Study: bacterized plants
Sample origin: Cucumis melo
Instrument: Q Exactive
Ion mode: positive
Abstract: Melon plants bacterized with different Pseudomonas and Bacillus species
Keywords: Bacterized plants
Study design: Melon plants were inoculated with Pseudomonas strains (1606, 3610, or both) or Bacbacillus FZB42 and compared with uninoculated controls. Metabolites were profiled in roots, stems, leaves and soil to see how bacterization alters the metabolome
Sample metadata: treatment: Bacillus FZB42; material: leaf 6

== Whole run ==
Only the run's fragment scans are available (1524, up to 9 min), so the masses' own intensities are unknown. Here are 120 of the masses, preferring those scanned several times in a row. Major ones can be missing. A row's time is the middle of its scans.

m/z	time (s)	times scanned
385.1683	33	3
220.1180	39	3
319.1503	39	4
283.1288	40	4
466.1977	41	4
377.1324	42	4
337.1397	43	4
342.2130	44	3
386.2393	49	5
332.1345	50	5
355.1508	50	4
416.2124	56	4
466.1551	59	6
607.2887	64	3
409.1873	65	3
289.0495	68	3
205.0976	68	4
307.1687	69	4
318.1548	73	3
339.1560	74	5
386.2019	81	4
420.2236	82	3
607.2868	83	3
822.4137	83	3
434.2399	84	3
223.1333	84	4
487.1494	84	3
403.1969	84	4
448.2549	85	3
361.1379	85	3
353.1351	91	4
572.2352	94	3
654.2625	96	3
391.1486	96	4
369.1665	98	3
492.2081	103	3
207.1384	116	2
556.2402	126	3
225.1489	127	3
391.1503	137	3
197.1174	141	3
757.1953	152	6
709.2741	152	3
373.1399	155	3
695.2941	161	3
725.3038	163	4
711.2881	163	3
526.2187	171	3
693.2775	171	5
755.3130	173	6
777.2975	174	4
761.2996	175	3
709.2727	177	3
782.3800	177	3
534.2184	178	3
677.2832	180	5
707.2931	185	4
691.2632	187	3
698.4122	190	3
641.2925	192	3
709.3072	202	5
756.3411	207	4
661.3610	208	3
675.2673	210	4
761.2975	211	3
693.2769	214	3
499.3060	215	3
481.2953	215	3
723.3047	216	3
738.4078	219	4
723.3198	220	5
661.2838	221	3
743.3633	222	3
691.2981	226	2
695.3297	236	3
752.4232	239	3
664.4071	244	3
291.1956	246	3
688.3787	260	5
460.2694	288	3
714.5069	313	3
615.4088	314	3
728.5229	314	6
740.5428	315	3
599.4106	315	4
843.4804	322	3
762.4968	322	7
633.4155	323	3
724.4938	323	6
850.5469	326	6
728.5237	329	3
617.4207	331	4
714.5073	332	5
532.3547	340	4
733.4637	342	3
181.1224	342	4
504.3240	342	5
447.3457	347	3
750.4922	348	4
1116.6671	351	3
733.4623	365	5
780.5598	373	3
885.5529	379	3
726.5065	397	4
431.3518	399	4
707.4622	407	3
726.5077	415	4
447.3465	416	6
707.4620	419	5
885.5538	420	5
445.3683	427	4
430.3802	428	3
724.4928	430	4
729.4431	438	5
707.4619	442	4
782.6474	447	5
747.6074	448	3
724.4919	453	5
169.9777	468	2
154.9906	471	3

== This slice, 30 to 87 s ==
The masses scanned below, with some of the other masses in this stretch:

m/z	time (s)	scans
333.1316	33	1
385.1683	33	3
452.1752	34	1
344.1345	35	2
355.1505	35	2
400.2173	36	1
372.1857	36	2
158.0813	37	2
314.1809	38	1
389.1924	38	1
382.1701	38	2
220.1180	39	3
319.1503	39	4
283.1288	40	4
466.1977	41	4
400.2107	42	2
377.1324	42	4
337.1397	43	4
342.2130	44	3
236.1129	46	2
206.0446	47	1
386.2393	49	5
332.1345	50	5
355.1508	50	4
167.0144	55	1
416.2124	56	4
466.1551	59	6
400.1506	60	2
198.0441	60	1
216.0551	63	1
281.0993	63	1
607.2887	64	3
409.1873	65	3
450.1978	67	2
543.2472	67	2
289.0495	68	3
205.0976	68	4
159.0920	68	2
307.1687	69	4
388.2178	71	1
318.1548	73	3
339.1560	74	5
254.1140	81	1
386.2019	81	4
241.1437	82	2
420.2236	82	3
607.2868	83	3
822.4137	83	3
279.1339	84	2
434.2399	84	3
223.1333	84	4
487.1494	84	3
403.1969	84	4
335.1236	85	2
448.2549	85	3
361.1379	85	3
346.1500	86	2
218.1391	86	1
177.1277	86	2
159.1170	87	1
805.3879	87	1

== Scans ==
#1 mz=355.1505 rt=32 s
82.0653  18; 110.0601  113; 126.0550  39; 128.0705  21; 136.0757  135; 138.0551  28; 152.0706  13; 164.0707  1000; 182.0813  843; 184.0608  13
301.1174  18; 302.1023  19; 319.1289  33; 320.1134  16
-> Tentative composition C16H23N2O7+. Another ion of the same compound would help confirm this. Confidence 0.89.
Peak formulas, by exact mass: m/z 110.0601 C6H8NO+ | m/z 136.0757 C8H10NO+ | m/z 164.0707 C9H10NO2+ | m/z 182.0813 C9H12NO3+

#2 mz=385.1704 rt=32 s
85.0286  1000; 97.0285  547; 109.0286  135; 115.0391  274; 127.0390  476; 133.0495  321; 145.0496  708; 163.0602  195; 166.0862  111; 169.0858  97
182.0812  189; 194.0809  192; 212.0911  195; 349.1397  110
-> Tentative composition C15H29O11+. A better scan would help confirm this. Confidence 0.80.
Peak formulas, by exact mass: m/z 85.0286 C4H5O2+ | m/z 97.0285 C5H5O2+ | m/z 109.0286 C6H5O2+ | m/z 115.0391 C5H7O3+ | m/z 127.0390 C6H7O3+ | m/z 133.0495 C5H9O4+ | m/z 145.0496 C6H9O4+ | m/z 163.0602 C6H11O5+ | m/z 169.0858 C9H13O3+

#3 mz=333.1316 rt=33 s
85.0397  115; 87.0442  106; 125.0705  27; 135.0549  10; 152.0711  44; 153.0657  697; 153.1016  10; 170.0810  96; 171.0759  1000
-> By mass alone: 171.0759 C7H11N2O3+, 87.0442 C4H7O2+, 85.0397 C3H5N2O+. Candidate ion formulas, none certain: C14H17N6O4+, score 0.13. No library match.

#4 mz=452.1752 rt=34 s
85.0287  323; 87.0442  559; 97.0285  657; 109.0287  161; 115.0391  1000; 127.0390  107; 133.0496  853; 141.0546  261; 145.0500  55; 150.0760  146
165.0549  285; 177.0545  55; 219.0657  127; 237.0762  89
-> [M+NH4]+ of C18H26O12; a weak lead is COc1cc(OC2OC(COC3OCC(O)(CO)C3O)C(O)C(O)C2O)ccc1O or something close to it. Confidence 0.52.
Candidates for C18H26O12 [M+NH4]+, with the chance of each: COc1cc(OC2OC(COC3OCC(O)(CO)C3O)C(O)C(O)C2O)ccc1O, p=0.32 | COc1cc(OC2OC(CO)C(O)C(O)C2OC2OCC(O)(CO)C2O)ccc1O, p=0.05 | none of these, p=0.63
Peak formulas, by exact mass: m/z 85.0287 C4H5O2+ | m/z 87.0442 C4H7O2+ | m/z 97.0285 C5H5O2+ | m/z 109.0287 C6H5O2+ | m/z 115.0391 C5H7O3+ | m/z 127.0390 C6H7O3+ | m/z 133.0496 C5H9O4+ | m/z 141.0546 C7H9O3+ | m/z 145.0500 C6H9O4+ | m/z 150.0760 C5H12NO4+ | m/z 165.0549 C9H9O3+ | m/z 177.0545 C10H9O3+ | m/z 219.0657 C12H11O4+ | m/z 237.0762 C12H13O5+

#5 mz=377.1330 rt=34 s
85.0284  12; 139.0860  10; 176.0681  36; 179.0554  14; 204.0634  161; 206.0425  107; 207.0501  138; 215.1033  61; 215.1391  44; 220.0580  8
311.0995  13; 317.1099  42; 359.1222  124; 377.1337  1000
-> Precursor loses H2O to 359.1222. By mass alone: 85.0284 C4H5O2+. Candidate ion formulas, none certain: C16H22N2NaO7+, score 0.47. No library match.

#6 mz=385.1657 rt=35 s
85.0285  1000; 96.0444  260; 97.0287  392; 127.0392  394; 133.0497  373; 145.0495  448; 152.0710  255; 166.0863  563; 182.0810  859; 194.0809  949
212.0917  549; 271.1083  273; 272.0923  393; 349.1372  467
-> By mass alone: 152.0710 C8H10NO2+, 133.0497 C5H9O4+, 127.0392 C6H7O3+, 97.0287 C5H5O2+, 96.0444 C5H6NO+, 85.0285 C4H5O2+. No formula scored well. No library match.

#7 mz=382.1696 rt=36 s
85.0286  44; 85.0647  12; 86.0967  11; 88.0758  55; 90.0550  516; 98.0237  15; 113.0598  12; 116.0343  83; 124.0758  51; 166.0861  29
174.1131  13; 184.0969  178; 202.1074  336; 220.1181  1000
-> [M+H]+ of C15H27NO10; a weak lead is CC(C)(COC1OC(CO)C(O)C(O)C1O)C(O)C(=O)NCCC(=O)O or something close to it. Confidence 0.68. Likely class: Fatty Acyls.
Candidates for C15H27NO10 [M+H]+, with the chance of each: CC(C)(COC1OC(CO)C(O)C(O)C1O)C(O)C(=O)NCCC(=O)O, p=0.23 | none of these, p=0.77
Peak formulas, by exact mass: m/z 85.0286 C4H5O2+ | m/z 88.0758 C4H10NO+ | m/z 90.0550 C3H8NO2+ | m/z 116.0343 C4H6NO3+ | m/z 124.0758 C7H10NO+ | m/z 184.0969 C9H14NO3+ | m/z 202.1074 C9H16NO4+ | m/z 220.1181 C9H18NO5+

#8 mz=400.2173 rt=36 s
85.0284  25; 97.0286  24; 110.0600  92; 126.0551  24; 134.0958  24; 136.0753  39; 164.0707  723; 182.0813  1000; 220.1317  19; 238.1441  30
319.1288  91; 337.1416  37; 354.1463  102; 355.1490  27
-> By mass alone: 110.0600 C6H8NO+. Candidate ion formulas, none certain: C16H34NO10+, score 0.37. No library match.

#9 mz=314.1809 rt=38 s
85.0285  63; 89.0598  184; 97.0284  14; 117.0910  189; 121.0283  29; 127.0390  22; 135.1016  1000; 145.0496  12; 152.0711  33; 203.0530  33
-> Tentative composition C12H28NO8+. Confidence 0.60.
Peak formulas, by exact mass: m/z 85.0285 C4H5O2+ | m/z 89.0598 C4H9O2+ | m/z 117.0910 C6H13O2+ | m/z 135.1016 C6H15O3+

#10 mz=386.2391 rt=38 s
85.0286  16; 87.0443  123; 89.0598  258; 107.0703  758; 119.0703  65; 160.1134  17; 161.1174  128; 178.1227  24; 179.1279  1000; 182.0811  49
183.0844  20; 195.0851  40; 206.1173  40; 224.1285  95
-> By mass alone: 161.1174 C8H17O3+, 119.0703 C5H11O3+, 107.0703 C4H11O3+, 89.0598 C4H9O2+, 87.0443 C4H7O2+. Possible markers: 89.0598 (polyethylene glycol unit). Candidate ion formulas, none certain: C16H36NO9+, score 0.37. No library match.

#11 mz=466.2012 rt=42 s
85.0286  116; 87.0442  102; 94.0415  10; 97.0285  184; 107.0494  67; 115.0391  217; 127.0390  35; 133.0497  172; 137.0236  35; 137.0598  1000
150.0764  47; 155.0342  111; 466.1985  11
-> Candidate ion formulas, none certain: C30H28NO4+, score 0.69. Top candidate: [M+H]+ of C30H27NO4. Assuming C30H28NO4+: assigned ions: 155.0342 C7H7O4+, 150.0764 C5H12NO4+, 137.0598 C8H9O2+, 133.0497 C5H9O4+, 115.0391 C5H7O3+, 107.0494 C7H7O+, 97.0285 C5H5O2+, 87.0442 C4H7O2+, 85.0286 C4H5O2+. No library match.

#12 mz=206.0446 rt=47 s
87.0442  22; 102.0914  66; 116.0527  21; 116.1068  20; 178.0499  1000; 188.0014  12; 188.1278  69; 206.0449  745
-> [M+H]+ of C10H7NO4; best candidate, uncertain: xanthurenic acid, O=C(O)c1cc(O)c2cccc(O)c2n1. Confidence 0.52.
Candidates for C10H7NO4 [M+H]+, with the chance of each: xanthurenic acid, O=C(O)c1cc(O)c2cccc(O)c2n1, p=0.52 | none of these, p=0.48
Peak formulas, by exact mass: m/z 178.0499 C9H8NO3+ (loss of CO) | m/z 206.0449 precursor

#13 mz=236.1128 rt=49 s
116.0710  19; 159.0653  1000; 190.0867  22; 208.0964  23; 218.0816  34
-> [M+NH4]+ of C9H14O6; a weak lead is triacetin, CC(=O)OCC(COC(C)=O)OC(C)=O or something close to it. Confidence 0.52.
Candidates for C9H14O6 [M+NH4]+, with the chance of each: triacetin, CC(=O)OCC(COC(C)=O)OC(C)=O, p=0.41 | none of these, p=0.59
Peak formulas, by exact mass: m/z 159.0653 C7H11O4+ (loss of C2H7NO2)

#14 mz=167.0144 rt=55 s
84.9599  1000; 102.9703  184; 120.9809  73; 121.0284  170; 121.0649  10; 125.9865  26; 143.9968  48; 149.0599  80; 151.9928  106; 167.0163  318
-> Likely inorganic or metal-containing ion. Confidence 0.80.

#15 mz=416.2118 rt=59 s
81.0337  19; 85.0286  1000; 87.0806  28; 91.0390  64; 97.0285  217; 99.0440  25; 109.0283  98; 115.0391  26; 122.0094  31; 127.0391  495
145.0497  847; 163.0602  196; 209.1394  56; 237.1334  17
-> [M+NH4]+ of C16H30O11; a weak lead is CCCCOC1OC(CO)C(OC2OC(CO)C(O)C(O)C2O)C(O)C1O or something close to it. Confidence 0.52.
Candidates for C16H30O11 [M+NH4]+, with the chance of each: CCCCOC1OC(CO)C(OC2OC(CO)C(O)C(O)C2O)C(O)C1O, p=0.34 | none of these, p=0.66
Peak formulas, by exact mass: m/z 85.0286 C4H5O2+ | m/z 91.0390 C3H7O3+ | m/z 97.0285 C5H5O2+ | m/z 109.0283 C6H5O2+ | m/z 127.0391 C6H7O3+ | m/z 145.0497 C6H9O4+ | m/z 163.0602 C6H11O5+ | m/z 209.1394 C9H21O5+

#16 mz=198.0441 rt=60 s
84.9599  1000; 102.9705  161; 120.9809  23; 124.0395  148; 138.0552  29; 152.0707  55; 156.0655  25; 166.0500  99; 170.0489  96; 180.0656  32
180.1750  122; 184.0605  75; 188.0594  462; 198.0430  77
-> Likely calcium adduct ion: CaC7H12NO3+. Confidence 0.63.

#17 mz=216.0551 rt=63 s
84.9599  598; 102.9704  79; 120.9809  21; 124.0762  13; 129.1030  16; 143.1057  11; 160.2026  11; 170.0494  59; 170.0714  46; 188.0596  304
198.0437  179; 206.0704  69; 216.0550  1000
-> Likely calcium adduct ion: CaC7H14NO4+. Confidence 0.74.

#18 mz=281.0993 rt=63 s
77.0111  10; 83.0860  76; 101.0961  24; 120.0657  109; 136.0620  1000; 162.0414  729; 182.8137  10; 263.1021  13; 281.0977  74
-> [M+H]+ of C10H12N6O4; best candidate, uncertain: 3-hydroxy-2-(7H-purin-6-ylcarbamoylamino)butanoic acid, CC(O)C(NC(=O)Nc1ncnc2nc[nH]c12)C(=O)O. Confidence 0.66.
Candidates for C10H12N6O4 [M+H]+, with the chance of each: 3-hydroxy-2-(7H-purin-6-ylcarbamoylamino)butanoic acid, CC(O)C(NC(=O)Nc1ncnc2nc[nH]c12)C(=O)O, p=0.66 | none of these, p=0.34
Peak formulas, by exact mass: m/z 83.0860 C6H11+ | m/z 120.0657 C4H10NO3+ | m/z 136.0620 C5H6N5+ | m/z 162.0414 C6H4N5O+ | m/z 281.0977 precursor

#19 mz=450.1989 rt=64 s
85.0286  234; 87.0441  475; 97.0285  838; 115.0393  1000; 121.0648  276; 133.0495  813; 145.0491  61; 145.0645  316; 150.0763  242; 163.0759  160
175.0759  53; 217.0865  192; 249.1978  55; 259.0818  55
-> Composition C19H32NO11+; not identified further. Confidence 1.00. Likely class: Phenols.
Peak formulas, by exact mass: m/z 85.0286 C4H5O2+ | m/z 87.0441 C4H7O2+ | m/z 97.0285 C5H5O2+ | m/z 115.0393 C5H7O3+ | m/z 121.0648 C8H9O+ | m/z 133.0495 C5H9O4+ | m/z 145.0491 C6H9O4+ | m/z 145.0645 C10H9O+ | m/z 150.0763 C5H12NO4+ | m/z 163.0759 C10H11O2+ | m/z 175.0759 C11H11O2+ | m/z 217.0865 C13H13O3+ | m/z 259.0818 C11H15O7+

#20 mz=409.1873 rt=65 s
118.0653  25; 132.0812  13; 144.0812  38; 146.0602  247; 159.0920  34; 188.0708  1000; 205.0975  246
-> Composition C22H25N4O4+; not identified further. Confidence 0.99. Likely class: Indoles and derivatives.
Peak formulas, by exact mass: m/z 146.0602 C9H8NO+ | m/z 188.0708 C11H10NO2+ | m/z 205.0975 C11H13N2O2+

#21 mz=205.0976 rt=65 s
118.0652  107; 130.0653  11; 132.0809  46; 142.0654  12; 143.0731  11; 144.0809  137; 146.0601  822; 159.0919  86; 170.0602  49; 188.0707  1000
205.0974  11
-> C11H12N2O2, seen as [M+H]+. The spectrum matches Tryptophan, NC(Cc1c[nH]c2ccccc12)C(=O)O (MSI level 2). The isomer O=C(O)CNCc1c[nH]c2ccccc12 fits about as well. Class: Indoles and derivatives.
Peak formulas, by exact mass: m/z 118.0652 C8H8N+ (loss of C3H5NO2) | m/z 130.0653 C9H8N+ (loss of C2H5NO2) | m/z 132.0809 C9H10N+ (loss of C2H3NO2) | m/z 142.0654 C10H8N+ (loss of CH5NO2) | m/z 144.0809 C10H10N+ (loss of CH3NO2) | m/z 146.0601 C9H8NO+ (loss of C2H5NO) | m/z 159.0919 C10H11N2+ (loss of CH2O2) | m/z 170.0602 C11H8NO+ (loss of H2O + NH3) | m/z 188.0707 C11H10NO2+ (loss of NH3) | m/z 205.0974 precursor

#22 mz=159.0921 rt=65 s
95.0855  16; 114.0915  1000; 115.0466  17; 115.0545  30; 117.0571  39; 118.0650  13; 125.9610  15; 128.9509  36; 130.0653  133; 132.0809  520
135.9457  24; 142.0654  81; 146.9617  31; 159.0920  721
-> Composition C10H11N2+; not identified further.

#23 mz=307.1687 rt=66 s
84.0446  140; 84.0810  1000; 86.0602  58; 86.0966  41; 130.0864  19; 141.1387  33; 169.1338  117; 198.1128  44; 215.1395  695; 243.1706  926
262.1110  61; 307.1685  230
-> Candidate ion formulas, none certain: C13H27N2O4S+, score 0.85. Top candidate: [M+H]+ of C13H26N2O4S. Assuming C13H27N2O4S+: fragments: 262.1110 C11H20NO4S+, 243.1706 C12H23N2O3+, 215.1395 C10H19N2O3+, 198.1128 C10H16NO3+, 169.1338 C9H17N2O+, 86.0966 C5H12N+, 86.0602 C4H8NO+, 84.0810 C5H10N+, 84.0446 C4H6NO+. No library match.

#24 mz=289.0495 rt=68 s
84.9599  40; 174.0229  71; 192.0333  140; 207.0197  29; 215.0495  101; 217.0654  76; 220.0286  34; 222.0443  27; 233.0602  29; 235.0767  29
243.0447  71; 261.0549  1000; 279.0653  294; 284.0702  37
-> Precursor loses CO to 261.0549, C2H2O3 to 215.0495. No formula scored well. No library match.

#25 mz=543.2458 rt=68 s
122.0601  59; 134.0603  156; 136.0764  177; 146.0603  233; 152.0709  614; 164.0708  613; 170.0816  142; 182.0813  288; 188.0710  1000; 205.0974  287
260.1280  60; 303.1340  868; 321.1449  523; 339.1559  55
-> By mass alone: 170.0816 C8H12NO3+, 152.0709 C8H10NO2+, 136.0764 C8H10NO+, 122.0601 C7H8NO+. Possible markers: 136.0764 (tyrosine immonium). Candidate ion formulas, none certain: C27H35N4O8+, score 0.09. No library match.

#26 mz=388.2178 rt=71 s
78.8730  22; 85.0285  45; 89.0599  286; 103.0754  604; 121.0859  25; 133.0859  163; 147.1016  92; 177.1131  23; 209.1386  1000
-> Ion C15H34NO10+, likely [M+NH4]+ of C15H30O10; structure open. Confidence 0.99. Likely class: Organooxygen compounds.
Candidates for C15H30O10 [M+NH4]+, with the chance of each: COCCOCCOCCOCCOC1OC(CO)C(O)C(O)C1O (in silico), p=0.22 | none of these, p=0.78
Peak formulas, by exact mass: m/z 85.0285 C4H5O2+ | m/z 89.0599 C4H9O2+ | m/z 103.0754 C5H11O2+ | m/z 133.0859 C6H13O3+ | m/z 147.1016 C7H15O3+ | m/z 209.1386 C9H21O5+

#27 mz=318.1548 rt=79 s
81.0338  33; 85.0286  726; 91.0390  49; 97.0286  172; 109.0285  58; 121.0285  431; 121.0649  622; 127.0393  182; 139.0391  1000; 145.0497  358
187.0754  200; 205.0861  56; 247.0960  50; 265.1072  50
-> Ion C14H24NO7+, likely [M+NH4]+ of C14H20O7; structure open. Confidence 0.99.
Candidates for C14H20O7 [M+NH4]+, with the chance of each: Salidroside, OCC1OC(OCCc2ccc(O)cc2)C(O)C(O)C1O, p=0.18 | OCCc1ccc(OC2OC(CO)C(O)C(O)C2O)cc1, p=0.13 | none of these, p=0.69
Peak formulas, by exact mass: m/z 85.0286 C4H5O2+ | m/z 91.0390 C3H7O3+ | m/z 97.0286 C5H5O2+ | m/z 109.0285 C6H5O2+ | m/z 121.0285 C7H5O2+ | m/z 121.0649 C8H9O+ | m/z 127.0393 C6H7O3+ | m/z 139.0391 C7H7O3+ | m/z 145.0497 C6H9O4+ | m/z 187.0754 C12H11O2+ | m/z 205.0861 C12H13O3+ | m/z 247.0960 C14H15O4+ | m/z 265.1072 C14H17O5+ (loss of 2 H2O + NH3)

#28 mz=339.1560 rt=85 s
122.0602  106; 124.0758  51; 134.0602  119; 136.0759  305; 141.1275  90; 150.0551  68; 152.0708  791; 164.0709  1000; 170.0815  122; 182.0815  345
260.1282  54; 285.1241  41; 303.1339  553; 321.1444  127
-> Composition C16H23N2O6+; not identified further. Confidence 0.93.
Peak formulas, by exact mass: m/z 122.0602 C7H8NO+ | m/z 124.0758 C7H10NO+ | m/z 134.0602 C8H8NO+ | m/z 136.0759 C8H10NO+ | m/z 141.1275 C9H17O+ | m/z 150.0551 C8H8NO2+ | m/z 152.0708 C8H10NO2+ | m/z 164.0709 C9H10NO2+ | m/z 170.0815 C8H12NO3+ | m/z 182.0815 C9H12NO3+ | m/z 260.1282 C15H18NO3+ (loss of CH5NO3) | m/z 285.1241 C16H17N2O3+ (loss of 3 H2O) | m/z 303.1339 C16H19N2O4+ (loss of 2 H2O) | m/z 321.1444 C16H21N2O5+ (loss of H2O)

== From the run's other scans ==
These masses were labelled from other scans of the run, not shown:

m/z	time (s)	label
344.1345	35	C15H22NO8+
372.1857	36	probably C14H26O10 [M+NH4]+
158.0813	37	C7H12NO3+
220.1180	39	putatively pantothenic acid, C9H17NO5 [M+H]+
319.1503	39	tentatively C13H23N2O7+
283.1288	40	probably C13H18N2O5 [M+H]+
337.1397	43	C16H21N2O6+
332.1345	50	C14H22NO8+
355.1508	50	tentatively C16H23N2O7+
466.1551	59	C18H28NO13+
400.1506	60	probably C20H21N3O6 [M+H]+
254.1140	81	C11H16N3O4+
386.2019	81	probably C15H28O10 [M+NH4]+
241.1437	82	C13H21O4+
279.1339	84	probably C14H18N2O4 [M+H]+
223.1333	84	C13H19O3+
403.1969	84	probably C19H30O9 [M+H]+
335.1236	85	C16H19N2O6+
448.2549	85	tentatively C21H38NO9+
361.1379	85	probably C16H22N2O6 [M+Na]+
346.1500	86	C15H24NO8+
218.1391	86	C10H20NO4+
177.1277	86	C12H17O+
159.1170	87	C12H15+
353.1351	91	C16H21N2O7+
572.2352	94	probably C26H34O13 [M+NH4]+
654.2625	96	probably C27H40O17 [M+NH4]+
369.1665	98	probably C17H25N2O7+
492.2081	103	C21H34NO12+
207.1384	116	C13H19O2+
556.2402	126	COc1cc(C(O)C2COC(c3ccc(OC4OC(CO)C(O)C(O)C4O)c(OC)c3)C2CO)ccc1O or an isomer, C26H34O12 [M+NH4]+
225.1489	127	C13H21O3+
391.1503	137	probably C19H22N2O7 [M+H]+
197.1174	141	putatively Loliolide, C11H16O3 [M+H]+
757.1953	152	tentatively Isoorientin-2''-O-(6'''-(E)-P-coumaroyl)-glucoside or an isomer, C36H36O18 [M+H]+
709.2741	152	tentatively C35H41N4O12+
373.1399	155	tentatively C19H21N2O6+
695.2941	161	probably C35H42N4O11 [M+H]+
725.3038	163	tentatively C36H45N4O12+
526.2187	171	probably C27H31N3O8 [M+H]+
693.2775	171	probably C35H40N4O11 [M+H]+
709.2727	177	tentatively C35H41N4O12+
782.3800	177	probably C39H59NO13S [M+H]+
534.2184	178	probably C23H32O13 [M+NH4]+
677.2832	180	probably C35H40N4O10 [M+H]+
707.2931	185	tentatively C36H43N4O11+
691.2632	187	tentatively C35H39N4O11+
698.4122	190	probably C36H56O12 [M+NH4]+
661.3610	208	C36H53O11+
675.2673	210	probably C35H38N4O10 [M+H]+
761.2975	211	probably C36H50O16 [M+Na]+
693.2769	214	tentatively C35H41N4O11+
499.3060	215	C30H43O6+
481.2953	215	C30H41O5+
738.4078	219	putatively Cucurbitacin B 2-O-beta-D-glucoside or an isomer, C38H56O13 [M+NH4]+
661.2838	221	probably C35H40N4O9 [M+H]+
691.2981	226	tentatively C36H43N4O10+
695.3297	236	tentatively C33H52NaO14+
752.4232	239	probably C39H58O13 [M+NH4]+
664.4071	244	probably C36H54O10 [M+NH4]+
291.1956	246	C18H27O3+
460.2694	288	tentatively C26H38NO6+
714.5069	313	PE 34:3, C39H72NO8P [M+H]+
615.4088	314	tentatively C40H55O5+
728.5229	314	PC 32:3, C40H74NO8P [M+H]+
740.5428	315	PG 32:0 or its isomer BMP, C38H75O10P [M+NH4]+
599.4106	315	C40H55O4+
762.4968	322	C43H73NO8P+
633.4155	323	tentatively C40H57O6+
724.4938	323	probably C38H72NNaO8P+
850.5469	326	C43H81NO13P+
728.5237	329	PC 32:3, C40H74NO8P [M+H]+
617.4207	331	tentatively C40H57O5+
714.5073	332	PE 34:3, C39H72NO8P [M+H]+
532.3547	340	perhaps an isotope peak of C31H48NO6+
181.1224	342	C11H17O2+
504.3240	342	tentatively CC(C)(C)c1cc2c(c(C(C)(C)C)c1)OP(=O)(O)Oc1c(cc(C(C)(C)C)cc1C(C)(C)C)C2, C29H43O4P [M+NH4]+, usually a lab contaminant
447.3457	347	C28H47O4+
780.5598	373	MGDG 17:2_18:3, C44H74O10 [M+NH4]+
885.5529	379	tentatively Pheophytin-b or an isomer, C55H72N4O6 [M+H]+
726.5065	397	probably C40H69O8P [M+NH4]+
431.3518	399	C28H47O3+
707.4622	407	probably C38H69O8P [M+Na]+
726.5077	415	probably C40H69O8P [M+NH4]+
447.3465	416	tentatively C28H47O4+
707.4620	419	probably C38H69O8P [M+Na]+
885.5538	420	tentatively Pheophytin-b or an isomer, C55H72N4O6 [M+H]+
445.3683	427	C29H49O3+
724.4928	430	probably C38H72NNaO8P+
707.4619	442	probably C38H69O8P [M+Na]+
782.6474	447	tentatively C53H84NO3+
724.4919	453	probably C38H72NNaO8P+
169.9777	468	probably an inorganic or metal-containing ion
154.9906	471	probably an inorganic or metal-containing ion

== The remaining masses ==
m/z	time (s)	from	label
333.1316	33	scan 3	unknown
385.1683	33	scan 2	tentatively C15H29O11+
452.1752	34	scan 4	tentatively COc1cc(OC2OC(COC3OCC(O)(CO)C3O)C(O)C(O)C2O)ccc1O or an isomer, C18H26O12 [M+NH4]+
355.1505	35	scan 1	tentatively C16H23N2O7+
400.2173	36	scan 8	unknown
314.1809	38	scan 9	tentatively C12H28NO8+
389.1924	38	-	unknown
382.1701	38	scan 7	tentatively CC(C)(COC1OC(CO)C(O)C(O)C1O)C(O)C(=O)NCCC(=O)O or an isomer, C15H27NO10 [M+H]+
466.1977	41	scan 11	unknown
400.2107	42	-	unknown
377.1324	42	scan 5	unknown
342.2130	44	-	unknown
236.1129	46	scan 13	tentatively triacetin or an isomer, C9H14O6 [M+NH4]+
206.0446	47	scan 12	tentatively xanthurenic acid, C10H7NO4 [M+H]+
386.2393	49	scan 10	unknown
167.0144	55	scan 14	probably an inorganic or metal-containing ion
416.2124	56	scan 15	tentatively CCCCOC1OC(CO)C(OC2OC(CO)C(O)C(O)C2O)C(O)C1O or an isomer, C16H30O11 [M+NH4]+
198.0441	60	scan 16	probably a calcium adduct ion
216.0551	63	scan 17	probably a calcium adduct ion
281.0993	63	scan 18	tentatively 3-hydroxy-2-(7H-purin-6-ylcarbamoylamino)butanoic acid, C10H12N6O4 [M+H]+
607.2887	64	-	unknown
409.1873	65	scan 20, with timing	probably [2M+H]+ of the molecule that gives 205.0976 (putatively Tryptophan or an isomer)
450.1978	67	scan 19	C19H32NO11+
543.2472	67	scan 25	unknown
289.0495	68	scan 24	unknown
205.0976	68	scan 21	putatively Tryptophan or an isomer, C11H12N2O2 [M+H]+
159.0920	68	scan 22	probably C10H11N2+
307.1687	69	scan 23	unknown
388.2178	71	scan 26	probably C15H30O10 [M+NH4]+
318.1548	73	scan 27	probably C14H20O7 [M+NH4]+
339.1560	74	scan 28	C16H23N2O6+
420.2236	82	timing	probably [M+NH4]+ of the molecule that gives 403.1969 (C19H30O9)
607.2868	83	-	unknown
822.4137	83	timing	probably [2M+NH4]+ of the molecule that gives 403.1969 (C19H30O9)
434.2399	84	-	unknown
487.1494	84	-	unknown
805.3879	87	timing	probably [2M+H]+ of the molecule that gives 403.1969 (C19H30O9)
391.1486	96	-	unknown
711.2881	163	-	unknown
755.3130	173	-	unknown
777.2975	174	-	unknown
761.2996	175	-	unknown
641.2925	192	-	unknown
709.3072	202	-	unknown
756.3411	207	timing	probably [M+NH4]+ of the molecule that gives 761.2975 (C36H50O16)
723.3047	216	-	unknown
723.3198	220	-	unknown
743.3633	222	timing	probably [M+Na]+ of the molecule that gives 738.4078 (putatively Cucurbitacin B 2-O-beta-D-glucoside or an isomer)
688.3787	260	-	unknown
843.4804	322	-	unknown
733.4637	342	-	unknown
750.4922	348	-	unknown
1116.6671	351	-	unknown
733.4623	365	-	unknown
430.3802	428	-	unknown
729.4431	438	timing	probably [M+2Na-H]+ of the molecule that gives 707.4619 (C38H69O8P)
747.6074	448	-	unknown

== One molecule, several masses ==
- At 68 s, 2 masses probably come from one molecule, putatively Tryptophan or an isomer (C11H12N2O2): 205.0976 [M+H]+ and 409.1873 [2M+H]+.
- At 84 s, 4 masses probably come from one molecule, C19H30O9: 403.1969 [M+H]+, 420.2236 [M+NH4]+, 805.3879 [2M+H]+ and 822.4137 [2M+NH4]+.
- At 211 s, 2 masses probably come from one molecule, C36H50O16: 761.2975 [M+Na]+ and 756.3411 [M+NH4]+.
- At 219 s, 2 masses probably come from one molecule, putatively Cucurbitacin B 2-O-beta-D-glucoside or an isomer (C38H56O13): 738.4078 [M+NH4]+ and 743.3633 [M+Na]+.
- At 442 s, 2 masses probably come from one molecule, C38H69O8P: 707.4619 [M+Na]+ and 729.4431 [M+2Na-H]+.